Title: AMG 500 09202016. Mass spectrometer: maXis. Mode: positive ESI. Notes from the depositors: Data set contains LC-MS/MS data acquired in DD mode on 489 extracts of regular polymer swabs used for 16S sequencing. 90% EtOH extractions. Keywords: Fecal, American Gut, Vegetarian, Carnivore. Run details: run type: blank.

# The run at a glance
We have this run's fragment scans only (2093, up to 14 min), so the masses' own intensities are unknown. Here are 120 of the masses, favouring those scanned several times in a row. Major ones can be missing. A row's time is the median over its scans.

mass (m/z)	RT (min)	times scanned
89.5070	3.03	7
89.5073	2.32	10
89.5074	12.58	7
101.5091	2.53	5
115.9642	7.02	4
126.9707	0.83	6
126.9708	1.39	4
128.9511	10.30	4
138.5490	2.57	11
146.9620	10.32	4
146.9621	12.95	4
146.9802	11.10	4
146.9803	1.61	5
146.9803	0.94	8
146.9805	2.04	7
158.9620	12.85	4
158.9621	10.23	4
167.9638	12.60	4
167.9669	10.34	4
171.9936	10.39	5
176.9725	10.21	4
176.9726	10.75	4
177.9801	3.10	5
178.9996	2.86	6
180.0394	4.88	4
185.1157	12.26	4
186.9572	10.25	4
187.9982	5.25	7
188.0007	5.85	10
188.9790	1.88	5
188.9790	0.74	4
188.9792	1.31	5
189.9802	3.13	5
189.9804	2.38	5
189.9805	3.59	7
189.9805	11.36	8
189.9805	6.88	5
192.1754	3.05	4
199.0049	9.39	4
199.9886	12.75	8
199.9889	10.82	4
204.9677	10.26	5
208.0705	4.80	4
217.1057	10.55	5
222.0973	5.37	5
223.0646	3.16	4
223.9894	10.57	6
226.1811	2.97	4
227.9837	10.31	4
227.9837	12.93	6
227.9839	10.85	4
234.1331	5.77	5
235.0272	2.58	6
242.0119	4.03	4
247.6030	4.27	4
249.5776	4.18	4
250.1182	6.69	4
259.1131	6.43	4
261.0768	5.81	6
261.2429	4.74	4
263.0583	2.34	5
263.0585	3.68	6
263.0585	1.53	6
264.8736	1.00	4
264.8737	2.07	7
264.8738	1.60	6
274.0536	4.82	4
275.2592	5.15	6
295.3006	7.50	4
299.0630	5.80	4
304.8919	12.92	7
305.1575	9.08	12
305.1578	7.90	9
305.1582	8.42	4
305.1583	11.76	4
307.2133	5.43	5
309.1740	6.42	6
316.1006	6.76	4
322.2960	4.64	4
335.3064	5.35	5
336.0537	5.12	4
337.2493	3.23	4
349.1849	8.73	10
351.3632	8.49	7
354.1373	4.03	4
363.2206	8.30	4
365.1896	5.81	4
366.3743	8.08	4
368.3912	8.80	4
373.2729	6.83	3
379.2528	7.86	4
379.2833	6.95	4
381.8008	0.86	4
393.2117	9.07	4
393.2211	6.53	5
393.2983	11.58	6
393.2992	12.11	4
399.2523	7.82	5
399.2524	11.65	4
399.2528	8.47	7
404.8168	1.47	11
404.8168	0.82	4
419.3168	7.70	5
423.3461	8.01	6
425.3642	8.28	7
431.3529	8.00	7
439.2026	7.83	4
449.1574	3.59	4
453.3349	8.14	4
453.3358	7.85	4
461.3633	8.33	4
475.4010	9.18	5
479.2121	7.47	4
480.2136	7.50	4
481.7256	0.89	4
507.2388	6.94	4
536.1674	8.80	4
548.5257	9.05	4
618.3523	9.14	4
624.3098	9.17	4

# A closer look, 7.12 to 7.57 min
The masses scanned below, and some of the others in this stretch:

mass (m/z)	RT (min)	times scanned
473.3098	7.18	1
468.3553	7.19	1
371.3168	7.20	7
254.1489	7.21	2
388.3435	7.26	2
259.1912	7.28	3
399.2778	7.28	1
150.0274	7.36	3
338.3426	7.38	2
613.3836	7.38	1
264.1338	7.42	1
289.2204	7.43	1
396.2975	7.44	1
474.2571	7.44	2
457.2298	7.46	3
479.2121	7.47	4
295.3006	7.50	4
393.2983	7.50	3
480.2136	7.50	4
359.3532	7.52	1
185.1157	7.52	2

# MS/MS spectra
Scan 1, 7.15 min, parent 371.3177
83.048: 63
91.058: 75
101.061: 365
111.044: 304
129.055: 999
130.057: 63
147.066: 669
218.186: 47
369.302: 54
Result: C22H43O4+; most likely C22H42O4 as [M+H]+. No structure assigned. A better scan would help confirm this. Estimated probability 0.89.
Fragment ions: 129.055 C6H9O3+ | 111.044 C6H7O2+ | 83.048 C5H7O+
Candidates for C22H42O4 [M+H]+, with the chance of each: 0.45 2-(2-hydroxyethoxy)ethyl (Z)-octadec-9-enoate, CCCCCCCCC=CCCCCCCCC(=O)OCCOCCO | 0.55 not listed

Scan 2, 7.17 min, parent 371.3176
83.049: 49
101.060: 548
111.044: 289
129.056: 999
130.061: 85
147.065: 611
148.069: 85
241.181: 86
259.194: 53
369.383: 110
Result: [M+H]+ of C22H42O4, probably Di(2-ethylhexyl) adipate, CCCCC(CC)COC(=O)CCCCC(=O)OCC(CC)CCCC. Estimated probability 0.83.
Fragment ions: 147.065 C6H11O4+ | 111.044 C6H7O2+ | 101.060 C5H9O2+ | 83.049 C5H7O+
Candidates for C22H42O4 [M+H]+, with the chance of each: 0.83 Di(2-ethylhexyl) adipate, CCCCC(CC)COC(=O)CCCCC(=O)OCC(CC)CCCC | 0.17 not listed

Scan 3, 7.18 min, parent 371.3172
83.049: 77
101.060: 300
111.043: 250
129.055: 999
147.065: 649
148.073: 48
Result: Tentative: Di(2-ethylhexyl) adipate (C22H42O4, [M+H]+), C(C)CCC(CC)COC(=O)CCCCC(=O)OCC(CC)CCCC, or a close isomer.
Fragment ions: 147.065 C6H11O4+ | 129.055 C6H9O3+ | 111.043 C6H7O2+ | 101.060 C5H9O2+

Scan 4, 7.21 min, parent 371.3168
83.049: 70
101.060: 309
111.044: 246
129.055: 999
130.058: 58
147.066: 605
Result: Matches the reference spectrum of Di(2-ethylhexyl) adipate. Formula C22H42O4, ion [M+H]+, structure CCCCC(CC)COC(=O)CCCCC(=O)OCC(CC)CCCC.
Fragment ions: 147.066 C6H11O4+ | 129.055 C6H9O3+ | 111.044 C6H7O2+ | 101.060 C5H9O2+

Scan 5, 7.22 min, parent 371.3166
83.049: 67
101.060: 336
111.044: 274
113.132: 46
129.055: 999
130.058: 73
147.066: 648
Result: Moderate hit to Di(2-ethylhexyl) adipate, CCCCC(CC)COC(=O)CCCCC(=O)OCC(CC)CCCC; C22H42O4 as [M+H]+. The formula is firmer than the structure.
Fragment ions: 147.066 C6H11O4+ | 129.055 C6H9O3+ | 111.044 C6H7O2+ | 101.060 C5H9O2+

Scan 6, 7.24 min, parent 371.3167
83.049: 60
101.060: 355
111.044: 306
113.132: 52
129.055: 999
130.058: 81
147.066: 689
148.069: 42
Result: C22H42O4, [M+H]+: Di(2-ethylhexyl) adipate or an isomer (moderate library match). CCCCC(CC)COC(=O)CCCCC(=O)OCC(CC)CCCC.
Fragment ions: 147.066 C6H11O4+ | 129.055 C6H9O3+ | 111.044 C6H7O2+ | 101.060 C5H9O2+

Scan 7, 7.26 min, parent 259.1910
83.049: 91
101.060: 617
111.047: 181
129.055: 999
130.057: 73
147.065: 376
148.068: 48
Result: [M+H]+ of C14H26O4, probably dibutyladipate, CCCCOC(=O)CCCCC(=O)OCCCC. Estimated probability 0.74.
Fragment ions: 147.065 C6H11O4+ | 129.055 C6H9O3+ | 101.060 C5H9O2+ | 83.049 C5H7O+
Candidates for C14H26O4 [M+H]+, with the chance of each: 0.74 dibutyladipate, CCCCOC(=O)CCCCC(=O)OCCCC | 0.06 Diisobutyl adipate, CC(C)COC(=O)CCCCC(=O)OCC(C)C | 0.20 not listed

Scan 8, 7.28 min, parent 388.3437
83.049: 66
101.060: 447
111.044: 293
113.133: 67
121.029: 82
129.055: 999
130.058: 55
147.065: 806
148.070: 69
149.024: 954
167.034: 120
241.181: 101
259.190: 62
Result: [M+NH4]+ of C22H42O4; best candidate, uncertain: Di(2-ethylhexyl) adipate, CCCCC(CC)COC(=O)CCCCC(=O)OCC(CC)CCCC. Estimated probability 0.59.
Fragment ions: 259.190 C14H27O4+ | 147.065 C6H11O4+ | 129.055 C6H9O3+ | 113.133 C8H17+ | 111.044 C6H7O2+ | 101.060 C5H9O2+ | 83.049 C5H7O+
Candidates for C22H42O4 [M+NH4]+, with the chance of each: 0.59 Di(2-ethylhexyl) adipate, CCCCC(CC)COC(=O)CCCCC(=O)OCC(CC)CCCC | 0.16 Dioctyl adipate, CCCCCCCCOC(=O)CCCCC(=O)OCCCCCCCC | 0.04 dioctan-2-yl hexanedioate, CCCCCCC(C)OC(=O)CCCCC(=O)OC(C)CCCCCC | 0.21 not listed

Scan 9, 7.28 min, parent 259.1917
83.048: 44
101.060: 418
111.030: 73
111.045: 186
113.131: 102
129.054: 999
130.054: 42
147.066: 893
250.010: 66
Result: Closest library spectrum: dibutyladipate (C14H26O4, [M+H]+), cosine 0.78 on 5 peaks; too weak to name it. Candidate ion formulas, none certain: C14H27O4+ 0.37.

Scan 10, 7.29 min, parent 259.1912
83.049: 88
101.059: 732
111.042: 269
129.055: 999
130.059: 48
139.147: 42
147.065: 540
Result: [M+H]+ of C14H26O4, probably dibutyladipate, CCCCOC(=O)CCCCC(=O)OCCCC. Estimated probability 0.74. Likely class: Fatty Acyls.
Fragment ions: 147.065 C6H11O4+ | 139.147 C10H19+ | 129.055 C6H9O3+ | 101.059 C5H9O2+ | 83.049 C5H7O+
Candidates for C14H26O4 [M+H]+, with the chance of each: 0.74 dibutyladipate, CCCCOC(=O)CCCCC(=O)OCCCC | 0.06 Diisobutyl adipate, CC(C)COC(=O)CCCCC(=O)OCC(C)C | 0.20 not listed

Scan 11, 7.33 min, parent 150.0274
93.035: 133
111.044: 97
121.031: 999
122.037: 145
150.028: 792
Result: Tentative composition C8H5O3+. The selected precursor is its M+1 isotope peak.

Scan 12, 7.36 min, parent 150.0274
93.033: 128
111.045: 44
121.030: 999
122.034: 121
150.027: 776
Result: Tentative composition C8H5O3+. The selected precursor is its M+1 isotope peak.

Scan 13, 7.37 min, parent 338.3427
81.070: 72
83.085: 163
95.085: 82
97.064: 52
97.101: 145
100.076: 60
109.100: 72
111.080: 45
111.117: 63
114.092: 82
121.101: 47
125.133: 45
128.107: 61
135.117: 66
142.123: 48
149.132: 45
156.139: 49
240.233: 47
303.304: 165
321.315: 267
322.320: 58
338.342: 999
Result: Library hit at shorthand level: FA 22:1 amide | C22H43NO | [M+H]+.
Fragment ions: 338.342 C22H44NO+ (precursor) | 321.315 C22H41O+ | 303.304 C22H39+ | 240.233 C15H30NO+ | 149.132 C11H17+ | 142.123 C8H16NO+ | 135.117 C10H15+ | 128.107 C7H14NO+ | 125.133 C9H17+ | 121.101 C9H13+ | 114.092 C6H12NO+ | 111.117 C8H15+ | 111.080 C7H11O+ | 109.100 C8H13+ | 100.076 C5H10NO+ | 97.101 C7H13+ | 97.064 C6H9O+ | 95.085 C7H11+ | 83.085 C6H11+ | 81.070 C6H9+

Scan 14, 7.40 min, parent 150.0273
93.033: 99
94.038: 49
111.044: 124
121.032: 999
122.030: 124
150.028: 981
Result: Tentative composition C8H5O3+. The selected precursor is its M+1 isotope peak.

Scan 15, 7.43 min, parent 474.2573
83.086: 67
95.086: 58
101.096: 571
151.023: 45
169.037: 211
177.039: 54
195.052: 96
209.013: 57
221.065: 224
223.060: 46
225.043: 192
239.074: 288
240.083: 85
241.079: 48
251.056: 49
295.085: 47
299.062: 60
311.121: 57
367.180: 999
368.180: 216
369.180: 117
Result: No annotation.

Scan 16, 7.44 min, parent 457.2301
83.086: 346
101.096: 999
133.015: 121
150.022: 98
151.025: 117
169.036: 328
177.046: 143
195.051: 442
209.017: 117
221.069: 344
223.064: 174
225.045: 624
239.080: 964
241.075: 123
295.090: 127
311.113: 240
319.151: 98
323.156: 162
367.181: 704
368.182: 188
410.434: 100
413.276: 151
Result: Unassigned.

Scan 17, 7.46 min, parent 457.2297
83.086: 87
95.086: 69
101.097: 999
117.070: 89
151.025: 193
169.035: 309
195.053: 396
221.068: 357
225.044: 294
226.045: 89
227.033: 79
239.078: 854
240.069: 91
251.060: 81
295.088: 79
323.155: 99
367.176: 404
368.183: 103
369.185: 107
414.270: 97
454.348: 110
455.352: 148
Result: Unknown.

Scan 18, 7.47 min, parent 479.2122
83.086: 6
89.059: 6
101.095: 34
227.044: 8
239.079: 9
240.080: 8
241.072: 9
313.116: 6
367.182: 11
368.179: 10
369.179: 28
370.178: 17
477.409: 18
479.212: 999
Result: Not annotated.

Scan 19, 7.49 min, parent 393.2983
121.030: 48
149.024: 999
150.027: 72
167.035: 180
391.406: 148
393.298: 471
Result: Tentative composition C24H41O4+. A better scan would help confirm this. Estimated probability 0.71.
Fragment ions: 393.298 C24H41O4+ (precursor) | 149.024 C8H5O3+

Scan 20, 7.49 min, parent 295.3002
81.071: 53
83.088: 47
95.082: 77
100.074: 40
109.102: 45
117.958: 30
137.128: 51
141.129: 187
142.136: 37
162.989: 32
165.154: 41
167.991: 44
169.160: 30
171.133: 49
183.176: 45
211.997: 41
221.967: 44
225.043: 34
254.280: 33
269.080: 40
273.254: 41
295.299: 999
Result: Tentative composition C20H39O+. Another ion of the same compound would help confirm this.

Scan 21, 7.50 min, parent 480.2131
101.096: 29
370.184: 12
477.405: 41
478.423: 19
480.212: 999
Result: Tentative composition C26H30N3O6+.

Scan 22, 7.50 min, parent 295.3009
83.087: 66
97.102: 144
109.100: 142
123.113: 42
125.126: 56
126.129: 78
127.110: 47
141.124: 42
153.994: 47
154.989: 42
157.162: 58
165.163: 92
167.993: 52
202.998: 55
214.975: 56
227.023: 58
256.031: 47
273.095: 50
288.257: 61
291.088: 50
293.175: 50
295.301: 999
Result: No confident match or formula.

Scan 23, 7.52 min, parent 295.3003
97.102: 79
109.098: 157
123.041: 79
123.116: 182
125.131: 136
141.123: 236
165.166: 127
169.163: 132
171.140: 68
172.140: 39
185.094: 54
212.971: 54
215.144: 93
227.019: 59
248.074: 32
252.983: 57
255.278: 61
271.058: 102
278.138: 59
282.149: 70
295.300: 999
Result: Not annotated.

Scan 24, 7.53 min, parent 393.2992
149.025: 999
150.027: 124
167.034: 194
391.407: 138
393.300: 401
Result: Tentative composition C24H41O4+. A better scan would help confirm this.

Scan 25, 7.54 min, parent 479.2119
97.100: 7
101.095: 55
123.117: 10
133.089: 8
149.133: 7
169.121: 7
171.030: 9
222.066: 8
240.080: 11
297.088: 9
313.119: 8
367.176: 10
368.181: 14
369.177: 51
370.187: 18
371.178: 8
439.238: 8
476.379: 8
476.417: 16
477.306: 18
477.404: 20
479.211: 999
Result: Unassigned.

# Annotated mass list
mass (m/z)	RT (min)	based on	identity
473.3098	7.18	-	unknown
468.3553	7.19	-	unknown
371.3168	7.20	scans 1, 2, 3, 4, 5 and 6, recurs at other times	likely Di(2-ethylhexyl) adipate, C22H42O4 [M+H]+, usually a lab contaminant (perhaps background, or a peak's tail)
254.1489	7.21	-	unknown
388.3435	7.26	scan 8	tentatively Di(2-ethylhexyl) adipate, C22H42O4 [M+NH4]+, usually a lab contaminant
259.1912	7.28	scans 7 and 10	likely dibutyladipate, C14H26O4 [M+H]+, usually a lab contaminant
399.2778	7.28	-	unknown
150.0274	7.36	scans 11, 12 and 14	perhaps an isotope peak of C8H5O3+
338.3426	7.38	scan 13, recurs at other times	putatively FA 22:1 amide, C22H43NO [M+H]+, usually a lab contaminant (perhaps background, or a peak's tail)
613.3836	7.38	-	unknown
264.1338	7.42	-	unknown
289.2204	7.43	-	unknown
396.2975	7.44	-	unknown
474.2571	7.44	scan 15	unknown
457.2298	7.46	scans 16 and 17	unknown
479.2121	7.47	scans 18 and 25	unknown
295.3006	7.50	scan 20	tentatively C20H39O+
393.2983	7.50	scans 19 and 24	tentatively C24H41O4+
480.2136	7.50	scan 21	tentatively C26H30N3O6+
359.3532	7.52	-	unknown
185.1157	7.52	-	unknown